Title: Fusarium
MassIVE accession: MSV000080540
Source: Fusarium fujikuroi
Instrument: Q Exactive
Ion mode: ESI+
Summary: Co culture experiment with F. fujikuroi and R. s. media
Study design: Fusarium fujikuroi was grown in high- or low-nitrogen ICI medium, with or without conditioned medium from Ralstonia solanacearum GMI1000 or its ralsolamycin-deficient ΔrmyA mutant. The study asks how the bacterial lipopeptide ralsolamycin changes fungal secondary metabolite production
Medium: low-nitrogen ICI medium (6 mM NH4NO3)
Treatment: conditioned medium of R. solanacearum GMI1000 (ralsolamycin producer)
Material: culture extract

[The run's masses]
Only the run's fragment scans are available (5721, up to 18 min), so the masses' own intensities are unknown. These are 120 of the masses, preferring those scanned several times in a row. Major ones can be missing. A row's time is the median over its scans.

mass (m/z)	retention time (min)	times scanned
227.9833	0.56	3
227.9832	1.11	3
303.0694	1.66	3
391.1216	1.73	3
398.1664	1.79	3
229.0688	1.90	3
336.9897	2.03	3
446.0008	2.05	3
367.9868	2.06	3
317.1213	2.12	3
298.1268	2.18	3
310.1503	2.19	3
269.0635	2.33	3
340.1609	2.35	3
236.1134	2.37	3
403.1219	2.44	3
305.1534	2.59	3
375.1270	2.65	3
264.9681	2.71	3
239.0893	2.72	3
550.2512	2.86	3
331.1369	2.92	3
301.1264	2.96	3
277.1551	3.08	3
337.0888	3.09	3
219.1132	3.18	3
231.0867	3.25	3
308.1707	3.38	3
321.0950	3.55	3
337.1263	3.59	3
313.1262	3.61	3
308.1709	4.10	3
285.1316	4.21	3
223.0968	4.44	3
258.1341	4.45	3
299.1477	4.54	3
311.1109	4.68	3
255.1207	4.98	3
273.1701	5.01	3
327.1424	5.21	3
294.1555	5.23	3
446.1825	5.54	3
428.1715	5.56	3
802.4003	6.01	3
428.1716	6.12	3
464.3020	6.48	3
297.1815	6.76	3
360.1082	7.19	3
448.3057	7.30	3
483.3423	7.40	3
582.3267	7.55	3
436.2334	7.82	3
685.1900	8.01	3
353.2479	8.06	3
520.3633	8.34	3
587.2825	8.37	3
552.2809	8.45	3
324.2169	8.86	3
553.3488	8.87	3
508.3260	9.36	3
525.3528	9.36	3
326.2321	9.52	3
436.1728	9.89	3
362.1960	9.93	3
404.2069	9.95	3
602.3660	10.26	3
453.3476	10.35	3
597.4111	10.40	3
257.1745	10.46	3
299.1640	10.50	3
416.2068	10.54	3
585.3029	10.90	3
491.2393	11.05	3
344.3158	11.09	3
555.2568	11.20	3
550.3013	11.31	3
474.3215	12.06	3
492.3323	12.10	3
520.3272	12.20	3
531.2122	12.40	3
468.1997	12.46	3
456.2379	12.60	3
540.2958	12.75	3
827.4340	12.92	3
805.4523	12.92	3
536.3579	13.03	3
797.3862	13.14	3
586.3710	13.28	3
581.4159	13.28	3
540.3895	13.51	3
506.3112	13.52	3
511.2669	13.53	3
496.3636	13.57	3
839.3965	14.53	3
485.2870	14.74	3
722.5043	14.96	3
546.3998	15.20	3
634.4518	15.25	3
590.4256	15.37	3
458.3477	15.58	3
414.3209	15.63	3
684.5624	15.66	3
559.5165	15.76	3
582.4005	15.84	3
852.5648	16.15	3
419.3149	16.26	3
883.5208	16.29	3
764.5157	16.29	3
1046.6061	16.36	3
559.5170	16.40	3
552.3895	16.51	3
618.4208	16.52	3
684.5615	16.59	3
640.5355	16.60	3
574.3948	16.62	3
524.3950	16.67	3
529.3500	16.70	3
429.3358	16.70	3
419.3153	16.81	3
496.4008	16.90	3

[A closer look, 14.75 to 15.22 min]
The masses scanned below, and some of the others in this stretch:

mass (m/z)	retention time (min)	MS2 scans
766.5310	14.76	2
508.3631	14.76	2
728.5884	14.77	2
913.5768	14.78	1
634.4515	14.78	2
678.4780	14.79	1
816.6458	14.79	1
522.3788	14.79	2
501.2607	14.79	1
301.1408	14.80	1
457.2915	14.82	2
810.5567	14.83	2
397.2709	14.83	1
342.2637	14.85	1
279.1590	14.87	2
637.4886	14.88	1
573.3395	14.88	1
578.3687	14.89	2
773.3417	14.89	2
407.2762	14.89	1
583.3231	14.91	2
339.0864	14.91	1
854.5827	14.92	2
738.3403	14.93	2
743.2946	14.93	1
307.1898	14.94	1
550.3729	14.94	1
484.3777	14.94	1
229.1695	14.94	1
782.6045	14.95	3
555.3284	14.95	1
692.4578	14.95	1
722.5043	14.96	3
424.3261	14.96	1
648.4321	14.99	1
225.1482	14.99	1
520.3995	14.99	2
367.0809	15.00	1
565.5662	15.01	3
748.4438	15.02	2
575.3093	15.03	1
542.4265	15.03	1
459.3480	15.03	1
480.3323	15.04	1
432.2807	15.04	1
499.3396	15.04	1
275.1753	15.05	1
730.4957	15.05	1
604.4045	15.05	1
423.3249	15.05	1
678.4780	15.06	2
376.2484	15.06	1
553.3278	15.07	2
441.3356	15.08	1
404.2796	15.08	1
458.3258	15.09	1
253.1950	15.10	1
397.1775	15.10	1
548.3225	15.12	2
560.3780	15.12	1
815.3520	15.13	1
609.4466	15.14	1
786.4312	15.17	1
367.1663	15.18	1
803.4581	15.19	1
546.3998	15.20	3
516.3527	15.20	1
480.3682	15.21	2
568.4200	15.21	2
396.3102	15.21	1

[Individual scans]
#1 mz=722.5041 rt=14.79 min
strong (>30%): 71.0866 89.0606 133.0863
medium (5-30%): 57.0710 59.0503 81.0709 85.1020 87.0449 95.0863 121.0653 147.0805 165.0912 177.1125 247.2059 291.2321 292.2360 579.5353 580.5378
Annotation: [M+NH4]+ of C37H68O12; a weak lead is CCCCCCCCCc1ccc(OCCOCCOCCOCCOCCOCCOCCOCCOCCOCCOCCO)cc1 or something close to it. Estimated probability 0.52.
Candidates for C37H68O12 [M+NH4]+, with the chance of each: CCCCCCCCCc1ccc(OCCOCCOCCOCCOCCOCCOCCOCCOCCOCCOCCO)cc1 0.37 | CCCCCCC(C)(C)c1ccc(OCCOCCOCCOCCOCCOCCOCCOCCOCCOCCOCCO)cc1 0.11 | CCC(C)CCC(CC)c1ccc(OCCOCCOCCOCCOCCOCCOCCOCCOCCOCCOCCO)cc1 0.06 | not listed 0.46
Peak formulas, by exact mass: 57.0710: C4H9+ | 59.0503: C3H7O+ | 71.0866: C5H11+ | 81.0709: C6H9+ | 85.1020: C6H13+ | 87.0449: C4H7O2+ | 89.0606: C4H9O2+ | 95.0863: C7H11+ | 121.0653: C8H9O+ | 133.0863: C6H13O3+ | 147.0805: C10H11O+ | 165.0912: C10H13O2+ | 177.1125: C8H17O4+ | 247.2059: C17H27O+ | 291.2321: C19H31O2+

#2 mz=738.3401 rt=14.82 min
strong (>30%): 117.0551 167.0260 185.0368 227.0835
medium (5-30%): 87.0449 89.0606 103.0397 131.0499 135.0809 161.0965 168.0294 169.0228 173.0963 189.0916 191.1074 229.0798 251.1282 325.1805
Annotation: Low-mass fragments fit 135.0809 C9H11O+, 117.0551 C5H9O3+, 103.0397 C4H7O3+, 89.0606 C4H9O2+, 87.0449 C4H7O2+. Formula: undetermined. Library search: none.

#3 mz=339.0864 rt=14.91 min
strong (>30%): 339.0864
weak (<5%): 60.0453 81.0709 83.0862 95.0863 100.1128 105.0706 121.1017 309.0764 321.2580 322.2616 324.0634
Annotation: Precursor loses CH2O to 309.0764. Low-mass fragments fit 121.1017 C9H13+, 105.0706 C8H9+, 100.1128 C6H14N+, 95.0863 C7H11+, 83.0862 C6H11+, 81.0709 C6H9+, 60.0453 C2H6NO+. Formula: undetermined. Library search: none.

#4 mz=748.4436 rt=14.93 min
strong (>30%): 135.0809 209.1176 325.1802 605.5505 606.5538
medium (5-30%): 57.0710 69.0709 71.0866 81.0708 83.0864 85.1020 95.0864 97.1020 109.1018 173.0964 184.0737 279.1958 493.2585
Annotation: Low-mass fragments fit 135.0809 C9H11O+, 109.1018 C8H13+, 97.1020 C7H13+, 95.0864 C7H11+, 85.1020 C6H13+, 83.0864 C6H11+, 81.0708 C6H9+. Formula: undetermined. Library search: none.

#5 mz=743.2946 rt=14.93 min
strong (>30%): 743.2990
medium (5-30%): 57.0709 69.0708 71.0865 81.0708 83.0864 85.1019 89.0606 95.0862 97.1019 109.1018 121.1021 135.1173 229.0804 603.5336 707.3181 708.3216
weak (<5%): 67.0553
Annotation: Precursor loses HCl to 707.3181. Low-mass fragments fit 135.1173 C10H15+, 121.1021 C9H13+, 109.1018 C8H13+, 97.1019 C7H13+, 95.0862 C7H11+, 89.0606 C4H9O2+, 85.1019 C6H13+, 83.0864 C6H11+, 81.0708 C6H9+, 71.0865 C5H11+, 69.0708 C5H9+. Formula: undetermined. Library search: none.

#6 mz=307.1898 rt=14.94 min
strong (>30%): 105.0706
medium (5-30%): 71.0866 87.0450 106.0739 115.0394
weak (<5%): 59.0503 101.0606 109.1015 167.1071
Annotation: Likely formula C18H26O4 ([M+H]+, ion C18H27O4+). Estimated probability 1.00.
Peak formulas, by exact mass: 71.0866: C5H11+ | 87.0450: C4H7O2+ | 105.0706: C8H9+ | 115.0394: C5H7O3+

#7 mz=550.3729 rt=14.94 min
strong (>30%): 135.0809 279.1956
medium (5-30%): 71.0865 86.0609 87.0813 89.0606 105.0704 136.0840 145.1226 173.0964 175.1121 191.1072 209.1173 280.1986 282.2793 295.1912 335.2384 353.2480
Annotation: Likely formula C31H48O7 ([M+NH4]+, ion C31H52NO7+). Estimated probability 0.96. Likely class: Benzene and substituted derivatives.
Peak formulas, by exact mass: 71.0865: C5H11+ | 87.0813: C5H11O+ | 105.0704: C8H9+ | 135.0809: C9H11O+ | 145.1226: C8H17O2+ | 173.0964: C12H13O+ | 175.1121: C12H15O+ | 191.1072: C12H15O2+ | 209.1173: C12H17O3+ | 279.1956: C17H27O3+ | 282.2793: C18H36NO+ | 295.1912: C17H27O4+

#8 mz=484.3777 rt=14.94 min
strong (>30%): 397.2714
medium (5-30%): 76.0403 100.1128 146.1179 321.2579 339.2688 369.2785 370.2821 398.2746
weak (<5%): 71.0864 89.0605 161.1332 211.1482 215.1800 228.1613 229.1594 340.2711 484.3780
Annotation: Low-mass fragments fit 146.1179 C7H16NO2+, 100.1128 C6H14N+, 76.0403 C2H6NO2+. Formula: undetermined. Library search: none.

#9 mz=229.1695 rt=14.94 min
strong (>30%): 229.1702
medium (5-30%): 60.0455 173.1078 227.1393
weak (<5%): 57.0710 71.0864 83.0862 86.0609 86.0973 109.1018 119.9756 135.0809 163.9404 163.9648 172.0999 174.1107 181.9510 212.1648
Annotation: Ion formula probably C15H21N2+.

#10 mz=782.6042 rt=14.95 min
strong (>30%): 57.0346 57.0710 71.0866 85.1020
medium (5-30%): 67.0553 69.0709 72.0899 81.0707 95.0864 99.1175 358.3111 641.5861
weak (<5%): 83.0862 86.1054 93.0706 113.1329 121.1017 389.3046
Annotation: Ion formula probably C45H85NO7P+. Estimated probability 0.78. Likely class: Glycerophospholipids.
Peak formulas, by exact mass: 57.0346: C3H5O+ | 57.0710: C4H9+ | 67.0553: C5H7+ | 69.0709: C5H9+ | 71.0866: C5H11+ | 81.0707: C6H9+ | 83.0862: C6H11+ | 85.1020: C6H13+ | 93.0706: C7H9+ | 95.0864: C7H11+ | 99.1175: C7H15+ | 113.1329: C8H17+ | 121.1017: C9H13+ | 358.3111: C24H40NO+ | 389.3046: C25H41O3+ | 641.5861: C43H77O3+

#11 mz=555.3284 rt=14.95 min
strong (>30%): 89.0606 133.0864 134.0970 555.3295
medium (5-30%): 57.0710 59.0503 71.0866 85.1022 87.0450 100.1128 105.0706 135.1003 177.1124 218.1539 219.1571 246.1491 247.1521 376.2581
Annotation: Appears at about the same time as scan 7, and together they fit one molecule, C31H48O7, as [M+NH4]+ there and [M+Na]+ here. The ion is then C31H48NaO7+.
Peak formulas, by exact mass: 57.0710: C4H9+ | 71.0866: C5H11+ | 85.1022: C6H13+ | 87.0450: C4H7O2+ | 105.0706: C8H9+ | 555.3295: precursor

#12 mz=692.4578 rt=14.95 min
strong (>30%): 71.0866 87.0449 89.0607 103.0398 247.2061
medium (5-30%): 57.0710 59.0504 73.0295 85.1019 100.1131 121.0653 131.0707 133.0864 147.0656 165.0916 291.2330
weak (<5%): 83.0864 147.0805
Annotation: [M+NH4]+ of C35H62O12; a weak lead is CCCCCCCCCc1ccc(OCCOCCOCCOCCOCCOCCOCCOCCOCCOCC(=O)O)cc1 or something close to it. Estimated probability 0.53.
Candidates for C35H62O12 [M+NH4]+, with the chance of each: CCCCCCCCCc1ccc(OCCOCCOCCOCCOCCOCCOCCOCCOCCOCC(=O)O)cc1 0.42 | CCC(C)CCC(CC)c1ccc(OCCOCCOCCOCCOCCOCCOCCOCCOCCOCC(=O)O)cc1 0.06 | not listed 0.52
Peak formulas, by exact mass: 71.0866: C5H11+ | 73.0295: C3H5O2+ | 83.0864: C6H11+ | 85.1019: C6H13+ | 87.0449: C4H7O2+ | 89.0607: C4H9O2+ | 103.0398: C4H7O3+ | 121.0653: C8H9O+ | 131.0707: C6H11O3+ | 133.0864: C6H13O3+ | 147.0656: C6H11O4+ | 147.0805: C10H11O+ | 165.0916: C10H13O2+ | 247.2061: C17H27O+ | 291.2330: C19H31O2+

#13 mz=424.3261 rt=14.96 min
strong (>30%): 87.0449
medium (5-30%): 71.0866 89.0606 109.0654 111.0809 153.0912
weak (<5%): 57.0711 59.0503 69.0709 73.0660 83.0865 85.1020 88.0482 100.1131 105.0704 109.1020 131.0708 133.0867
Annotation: Ion formula probably C21H46NO7+. Estimated probability 0.51.
Peak formulas, by exact mass: 71.0866: C5H11+ | 85.1020: C6H13+ | 87.0449: C4H7O2+ | 89.0606: C4H9O2+ | 109.0654: C7H9O+ | 111.0809: C7H11O+ | 153.0912: C9H13O2+

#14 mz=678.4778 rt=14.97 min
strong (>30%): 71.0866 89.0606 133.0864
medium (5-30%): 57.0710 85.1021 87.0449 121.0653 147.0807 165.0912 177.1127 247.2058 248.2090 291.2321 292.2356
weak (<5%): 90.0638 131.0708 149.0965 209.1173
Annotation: Likely formula C35H64O11 ([M+NH4]+, ion C35H68NO11+). Estimated probability 0.98.
Candidates for C35H64O11 [M+NH4]+, with the chance of each: CCCCCCCCCc1ccc(OCCOCCOCCOCCOCCOCCOCCOCCOCCOCCO)cc1 0.29 | CCCCCCC(C)(C)c1ccc(OCCOCCOCCOCCOCCOCCOCCOCCOCCOCCO)cc1 0.14 | CC(C)C(C)CC(C)(C)c1ccc(OCCOCCOCCOCCOCCOCCOCCOCCOCCOCCO)cc1 0.06 | CC(C)CCCCCCc1ccc(OCCOCCOCCOCCOCCOCCOCCOCCOCCOCCO)cc1 0.03 | not listed 0.48
Peak formulas, by exact mass: 71.0866: C5H11+ | 85.1021: C6H13+ | 87.0449: C4H7O2+ | 89.0606: C4H9O2+ | 121.0653: C8H9O+ | 131.0708: C6H11O3+ | 133.0864: C6H13O3+ | 147.0807: C10H11O+ | 165.0912: C10H13O2+ | 177.1127: C8H17O4+ | 247.2058: C17H27O+ | 291.2321: C19H31O2+

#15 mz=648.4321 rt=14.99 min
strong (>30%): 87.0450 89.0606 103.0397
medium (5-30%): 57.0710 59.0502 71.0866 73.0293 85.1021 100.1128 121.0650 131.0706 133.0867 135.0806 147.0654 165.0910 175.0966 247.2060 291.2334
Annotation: Ion formula C33H62NO11+; adduct and structure open. Estimated probability 1.00. Likely class: Phenol ethers.
Peak formulas, by exact mass: 57.0710: C4H9+ | 59.0502: C3H7O+ | 71.0866: C5H11+ | 73.0293: C3H5O2+ | 85.1021: C6H13+ | 87.0450: C4H7O2+ | 89.0606: C4H9O2+ | 103.0397: C4H7O3+ | 121.0650: C8H9O+ | 131.0706: C6H11O3+ | 133.0867: C6H13O3+ | 135.0806: C9H11O+ | 147.0654: C6H11O4+ | 165.0910: C10H13O2+ | 175.0966: C8H15O4+ | 247.2060: C17H27O+ | 291.2334: C19H31O2+

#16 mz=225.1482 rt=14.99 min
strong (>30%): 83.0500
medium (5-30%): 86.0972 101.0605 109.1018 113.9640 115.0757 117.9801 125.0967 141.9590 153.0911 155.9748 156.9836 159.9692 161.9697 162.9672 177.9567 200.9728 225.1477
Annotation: Low-mass fragments fit 125.0967 C8H13O+, 115.0757 C6H11O2+, 109.1018 C8H13+, 101.0605 C5H9O2+, 86.0972 C5H12N+, 83.0500 C5H7O+. Formula: undetermined. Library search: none.

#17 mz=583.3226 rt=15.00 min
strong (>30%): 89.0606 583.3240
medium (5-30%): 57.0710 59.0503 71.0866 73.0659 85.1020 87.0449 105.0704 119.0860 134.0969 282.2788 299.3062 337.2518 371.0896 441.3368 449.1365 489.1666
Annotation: Low-mass fragments fit 134.0969 C9H12N+, 119.0860 C9H11+, 105.0704 C8H9+, 89.0606 C4H9O2+, 87.0449 C4H7O2+, 85.1020 C6H13+. Formula: undetermined. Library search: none.

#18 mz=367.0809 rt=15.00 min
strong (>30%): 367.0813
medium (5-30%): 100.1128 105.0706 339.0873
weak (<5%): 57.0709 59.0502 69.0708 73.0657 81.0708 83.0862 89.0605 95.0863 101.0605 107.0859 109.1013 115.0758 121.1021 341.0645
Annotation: Precursor loses CO to 339.0873. Low-mass fragments fit 121.1021 C9H13+, 115.0758 C6H11O2+, 109.1013 C8H13+, 107.0859 C8H11+, 105.0706 C8H9+, 101.0605 C5H9O2+, 100.1128 C6H14N+, 95.0863 C7H11+, 89.0605 C4H9O2+, 83.0862 C6H11+, 81.0708 C6H9+, 73.0657 C4H9O+, 69.0708 C5H9+. Formula: undetermined. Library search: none.

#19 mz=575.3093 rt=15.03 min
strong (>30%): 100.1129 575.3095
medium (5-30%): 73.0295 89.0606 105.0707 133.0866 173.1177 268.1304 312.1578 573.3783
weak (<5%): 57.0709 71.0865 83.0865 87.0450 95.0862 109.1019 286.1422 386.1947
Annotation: Low-mass fragments fit 173.1177 C9H17O3+, 133.0866 C6H13O3+, 109.1019 C8H13+, 105.0707 C8H9+, 100.1129 C6H14N+, 95.0862 C7H11+, 89.0606 C4H9O2+, 87.0450 C4H7O2+, 83.0865 C6H11+, 71.0865 C5H11+. Formula: undetermined. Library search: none.

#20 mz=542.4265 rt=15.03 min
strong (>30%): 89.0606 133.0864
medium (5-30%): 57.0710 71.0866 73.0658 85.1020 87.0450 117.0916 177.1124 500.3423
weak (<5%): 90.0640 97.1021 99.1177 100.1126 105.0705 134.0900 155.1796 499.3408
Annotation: [M+NH4]+ of C27H56O9; a weak lead is CCCCCCCCCCCOCCOCCOCCOCCOCCOCCOCCOCCO or something close to it. Estimated probability 0.59. Likely class: Organooxygen compounds.
Peak formulas, by exact mass: 57.0710: C4H9+ | 71.0866: C5H11+ | 73.0658: C4H9O+ | 85.1020: C6H13+ | 87.0450: C4H7O2+ | 89.0606: C4H9O2+ | 99.1177: C7H15+ | 117.0916: C6H13O2+ | 133.0864: C6H13O3+ | 177.1124: C8H17O4+

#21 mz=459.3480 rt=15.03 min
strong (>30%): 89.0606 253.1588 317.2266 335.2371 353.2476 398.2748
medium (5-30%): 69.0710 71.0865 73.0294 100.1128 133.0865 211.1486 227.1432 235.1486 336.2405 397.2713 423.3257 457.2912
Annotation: Low-mass fragments fit 133.0865 C6H13O3+, 100.1128 C6H14N+, 89.0606 C4H9O2+, 73.0294 C3H5O2+. Formula: undetermined. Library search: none.

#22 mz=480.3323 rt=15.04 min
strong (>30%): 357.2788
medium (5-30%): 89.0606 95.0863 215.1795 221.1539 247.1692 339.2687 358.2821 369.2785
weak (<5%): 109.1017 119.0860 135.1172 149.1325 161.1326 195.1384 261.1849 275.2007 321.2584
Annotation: Ion formula probably C27H46NO6+. Estimated probability 0.88. Likely class: Steroids and steroid derivatives.
Peak formulas, by exact mass: 95.0863: C7H11+ | 109.1017: C8H13+ | 119.0860: C9H11+ | 135.1172: C10H15+ | 149.1325: C11H17+ | 161.1326: C12H17+ | 215.1795: C16H23+ | 221.1539: C14H21O2+ | 247.1692: C16H23O2+ | 275.2007: C18H27O2+ | 321.2584: C24H33+ | 339.2687: C24H35O+ | 357.2788: C24H37O2+ | 369.2785: C25H37O2+

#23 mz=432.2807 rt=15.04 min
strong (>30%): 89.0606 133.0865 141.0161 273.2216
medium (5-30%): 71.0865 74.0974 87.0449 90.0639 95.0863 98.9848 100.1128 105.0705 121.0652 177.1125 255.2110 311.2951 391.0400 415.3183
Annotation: [M+NH4]+ of C18H38O10; a weak lead is Nonaethylene glycol, OCCOCCOCCOCCOCCOCCOCCOCCOCCO or something close to it. A better scan would help confirm this. Estimated probability 0.69.
Candidates for C18H38O10 [M+NH4]+, with the chance of each: Nonaethylene glycol, OCCOCCOCCOCCOCCOCCOCCOCCOCCO 0.30 | not listed 0.70
Peak formulas, by exact mass: 71.0865: C5H11+ | 87.0449: C4H7O2+ | 89.0606: C4H9O2+ | 95.0863: C7H11+ | 105.0705: C8H9+ | 121.0652: C8H9O+ | 133.0865: C6H13O3+ | 177.1125: C8H17O4+

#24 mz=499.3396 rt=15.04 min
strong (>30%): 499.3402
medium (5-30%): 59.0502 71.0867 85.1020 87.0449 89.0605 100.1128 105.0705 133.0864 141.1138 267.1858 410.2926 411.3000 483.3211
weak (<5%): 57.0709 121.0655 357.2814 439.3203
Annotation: Likely formula C29H48O5 ([M+Na]+, ion C29H48NaO5+). This ion alone may not settle the call. Estimated probability 0.89.
Peak formulas, by exact mass: 57.0709: C4H9+ | 59.0502: C3H7O+ | 71.0867: C5H11+ | 85.1020: C6H13+ | 87.0449: C4H7O2+ | 105.0705: C8H9+ | 121.0655: C8H9O+ | 357.2814: C24H37O2+ | 439.3203: C27H44NaO3+ | 499.3402: precursor

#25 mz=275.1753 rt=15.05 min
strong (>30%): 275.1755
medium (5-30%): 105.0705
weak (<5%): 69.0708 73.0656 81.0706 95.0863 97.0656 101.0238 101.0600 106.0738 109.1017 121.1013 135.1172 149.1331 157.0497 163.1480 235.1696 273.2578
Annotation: Ion formula probably C16H23N2O2+. Estimated probability 0.65.
Peak formulas, by exact mass: 69.0708: C5H9+ | 73.0656: C4H9O+ | 81.0706: C6H9+ | 95.0863: C7H11+ | 97.0656: C6H9O+ | 101.0600: C5H9O2+ | 105.0705: C8H9+ | 109.1017: C8H13+ | 121.1013: C9H13+ | 135.1172: C10H15+ | 149.1331: C11H17+ | 163.1480: C12H19+ | 235.1696: C15H23O2+ | 275.1755: precursor

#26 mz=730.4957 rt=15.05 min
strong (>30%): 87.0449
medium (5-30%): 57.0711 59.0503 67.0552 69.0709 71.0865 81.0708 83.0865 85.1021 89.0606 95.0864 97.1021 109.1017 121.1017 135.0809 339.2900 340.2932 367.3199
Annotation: Low-mass fragments fit 135.0809 C9H11O+, 121.1017 C9H13+, 109.1017 C8H13+, 97.1021 C7H13+, 95.0864 C7H11+, 89.0606 C4H9O2+, 87.0449 C4H7O2+, 85.1021 C6H13+, 83.0865 C6H11+, 81.0708 C6H9+, 67.0552 C5H7+. Ranked ion formulas (unconfirmed): C35H72NO14+, score 0.11. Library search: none.

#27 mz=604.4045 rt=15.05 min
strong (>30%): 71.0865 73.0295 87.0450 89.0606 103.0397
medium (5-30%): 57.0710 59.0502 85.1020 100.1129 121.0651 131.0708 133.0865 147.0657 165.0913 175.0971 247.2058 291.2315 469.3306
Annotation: Ion formula C31H58NO10+; adduct and structure open. Estimated probability 1.00.
Peak formulas, by exact mass: 57.0710: C4H9+ | 59.0502: C3H7O+ | 71.0865: C5H11+ | 73.0295: C3H5O2+ | 85.1020: C6H13+ | 87.0450: C4H7O2+ | 89.0606: C4H9O2+ | 103.0397: C4H7O3+ | 121.0651: C8H9O+ | 131.0708: C6H11O3+ | 133.0865: C6H13O3+ | 147.0657: C6H11O4+ | 165.0913: C10H13O2+ | 175.0971: C8H15O4+ | 247.2058: C17H27O+ | 291.2315: C19H31O2+ | 469.3306: C30H45O4+

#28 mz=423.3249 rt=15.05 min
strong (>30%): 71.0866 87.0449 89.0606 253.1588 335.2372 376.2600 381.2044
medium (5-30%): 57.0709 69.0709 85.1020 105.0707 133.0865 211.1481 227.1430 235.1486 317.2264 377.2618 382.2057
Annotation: Ion formula C29H43O2+; adduct and structure open. This ion alone may not settle the call. Estimated probability 0.90.
Peak formulas, by exact mass: 57.0709: C4H9+ | 69.0709: C5H9+ | 71.0866: C5H11+ | 85.1020: C6H13+ | 87.0449: C4H7O2+ | 105.0707: C8H9+ | 211.1481: C16H19+ | 227.1430: C16H19O+ | 235.1486: C18H19+ | 253.1588: C18H21O+ | 335.2372: C24H31O+

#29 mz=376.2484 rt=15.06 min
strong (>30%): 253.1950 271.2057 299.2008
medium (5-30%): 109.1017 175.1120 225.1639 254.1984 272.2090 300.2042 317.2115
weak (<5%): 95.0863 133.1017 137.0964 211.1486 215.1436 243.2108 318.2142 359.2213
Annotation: Likely formula C22H30O4 ([M+NH4]+, ion C22H34NO4+). Estimated probability 0.95. Likely class: Prenol lipids.
Peak formulas, by exact mass: 109.1017: C8H13+ | 175.1120: C12H15O+ | 215.1436: C15H19O+ | 225.1639: C17H21+ | 253.1950: C19H25+ | 271.2057: C19H27O+ | 299.2008: C20H27O2+ | 317.2115: C20H29O3+

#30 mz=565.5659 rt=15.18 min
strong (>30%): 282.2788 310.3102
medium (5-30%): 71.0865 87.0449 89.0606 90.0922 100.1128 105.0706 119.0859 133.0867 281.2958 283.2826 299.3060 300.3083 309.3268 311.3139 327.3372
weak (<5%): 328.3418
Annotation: [M+H]+ of C36H72N2O2; probably N-[2-(hexadecanoylamino)ethyl]octadecanamide, CCCCCCCCCCCCCCCCCC(=O)NCCNC(=O)CCCCCCCCCCCCCCC or a near isomer. Estimated probability 0.71.
Peak formulas, by exact mass: 71.0865: C5H11+ | 87.0449: C4H7O2+ | 90.0922: C4H12NO+ | 100.1128: C6H14N+ | 105.0706: C8H9+ | 119.0859: C9H11+ | 281.2958: C18H37N2+ | 282.2788: C18H36NO+ | 299.3060: C18H39N2O+ | 309.3268: C20H41N2+ | 310.3102: C20H40NO+ | 327.3372: C20H43N2O+

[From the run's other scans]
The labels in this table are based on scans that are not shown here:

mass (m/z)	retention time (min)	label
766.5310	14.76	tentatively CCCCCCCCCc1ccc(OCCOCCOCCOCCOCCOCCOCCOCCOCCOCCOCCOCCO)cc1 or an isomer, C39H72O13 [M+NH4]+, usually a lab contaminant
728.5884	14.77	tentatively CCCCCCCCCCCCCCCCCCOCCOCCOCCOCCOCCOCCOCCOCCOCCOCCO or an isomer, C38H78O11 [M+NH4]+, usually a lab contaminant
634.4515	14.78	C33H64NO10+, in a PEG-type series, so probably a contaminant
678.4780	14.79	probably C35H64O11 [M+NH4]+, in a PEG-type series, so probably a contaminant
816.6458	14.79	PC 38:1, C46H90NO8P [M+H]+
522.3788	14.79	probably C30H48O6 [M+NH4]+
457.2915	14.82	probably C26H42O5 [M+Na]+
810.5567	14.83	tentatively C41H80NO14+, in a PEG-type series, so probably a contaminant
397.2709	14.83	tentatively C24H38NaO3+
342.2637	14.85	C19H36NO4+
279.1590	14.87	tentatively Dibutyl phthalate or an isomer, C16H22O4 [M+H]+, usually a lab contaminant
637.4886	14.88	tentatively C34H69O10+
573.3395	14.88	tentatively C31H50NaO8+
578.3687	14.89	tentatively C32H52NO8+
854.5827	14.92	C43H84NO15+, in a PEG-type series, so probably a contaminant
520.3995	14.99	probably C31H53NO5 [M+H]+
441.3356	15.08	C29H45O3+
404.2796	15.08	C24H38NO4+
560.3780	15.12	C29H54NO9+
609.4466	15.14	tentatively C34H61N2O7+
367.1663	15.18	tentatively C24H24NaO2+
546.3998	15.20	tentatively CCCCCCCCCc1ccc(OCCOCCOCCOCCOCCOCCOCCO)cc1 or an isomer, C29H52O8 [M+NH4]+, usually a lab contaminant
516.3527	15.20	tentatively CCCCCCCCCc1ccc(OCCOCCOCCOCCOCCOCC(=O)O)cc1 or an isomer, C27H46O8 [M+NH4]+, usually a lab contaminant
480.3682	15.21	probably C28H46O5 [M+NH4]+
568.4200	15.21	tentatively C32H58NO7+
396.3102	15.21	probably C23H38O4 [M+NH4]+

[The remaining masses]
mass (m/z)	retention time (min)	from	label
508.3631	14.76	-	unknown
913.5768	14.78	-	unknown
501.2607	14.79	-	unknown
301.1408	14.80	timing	probably [M+Na]+ of the molecule that gives 279.1590 (tentatively Dibutyl phthalate or an isomer), usually a lab contaminant
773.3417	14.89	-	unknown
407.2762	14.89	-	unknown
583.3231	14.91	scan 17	unknown
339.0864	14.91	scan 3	unknown
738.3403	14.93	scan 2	unknown
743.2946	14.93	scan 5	unknown
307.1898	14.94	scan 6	probably C18H26O4 [M+H]+
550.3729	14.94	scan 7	probably C31H48O7 [M+NH4]+
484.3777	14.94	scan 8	unknown
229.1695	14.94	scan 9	tentatively C15H21N2+
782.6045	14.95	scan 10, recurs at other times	tentatively C45H85NO7P+ (perhaps background, or a peak's tail)
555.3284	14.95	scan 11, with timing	probably [M+Na]+ of the molecule that gives 550.3729 (C31H48O7)
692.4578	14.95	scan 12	tentatively CCCCCCCCCc1ccc(OCCOCCOCCOCCOCCOCCOCCOCCOCCOCC(=O)O)cc1 or an isomer, C35H62O12 [M+NH4]+, usually a lab contaminant
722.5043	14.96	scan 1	tentatively CCCCCCCCCc1ccc(OCCOCCOCCOCCOCCOCCOCCOCCOCCOCCOCCO)cc1 or an isomer, C37H68O12 [M+NH4]+, usually a lab contaminant
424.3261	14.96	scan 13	tentatively C21H46NO7+
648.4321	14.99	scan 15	C33H62NO11+
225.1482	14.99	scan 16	unknown
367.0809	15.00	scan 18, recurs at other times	unknown (perhaps background, or a peak's tail)
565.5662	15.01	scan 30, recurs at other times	likely N-[2-(hexadecanoylamino)ethyl]octadecanamide or an isomer, C36H72N2O2 [M+H]+, usually a lab contaminant (perhaps background, or a peak's tail)
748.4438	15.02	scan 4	unknown
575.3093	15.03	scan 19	unknown
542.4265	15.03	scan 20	tentatively CCCCCCCCCCCOCCOCCOCCOCCOCCOCCOCCOCCO or an isomer, C27H56O9 [M+NH4]+, usually a lab contaminant
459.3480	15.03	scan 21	unknown
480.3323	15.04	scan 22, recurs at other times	tentatively C27H46NO6+ (perhaps background, or a peak's tail)
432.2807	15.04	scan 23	tentatively Nonaethylene glycol or an isomer, C18H38O10 [M+NH4]+, usually a lab contaminant
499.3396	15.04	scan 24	probably C29H48O5 [M+Na]+
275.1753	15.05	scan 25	tentatively C16H23N2O2+
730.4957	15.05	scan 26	unknown
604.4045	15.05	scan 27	C31H58NO10+
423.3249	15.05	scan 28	probably C29H43O2+
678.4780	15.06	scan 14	probably C35H64O11 [M+NH4]+, in a PEG-type series, so probably a contaminant
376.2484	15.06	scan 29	probably C22H30O4 [M+NH4]+
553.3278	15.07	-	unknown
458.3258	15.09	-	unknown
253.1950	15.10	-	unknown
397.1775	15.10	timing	probably [M+K]+ of the molecule that gives 376.2484 (C22H30O4)
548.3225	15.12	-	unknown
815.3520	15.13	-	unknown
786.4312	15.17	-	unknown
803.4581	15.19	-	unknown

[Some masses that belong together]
- At 14.87 min, 2 masses probably come from one molecule, tentatively Dibutyl phthalate or an isomer (C16H22O4), usually a lab contaminant: 279.1590 [M+H]+ and 301.1408 [M+Na]+.
- At 14.94 min, 2 masses probably come from one molecule, C31H48O7: 550.3729 [M+NH4]+ and 555.3284 [M+Na]+.
- At 15.06 min, 2 masses probably come from one molecule, C22H30O4: 376.2484 [M+NH4]+ and 397.1775 [M+K]+.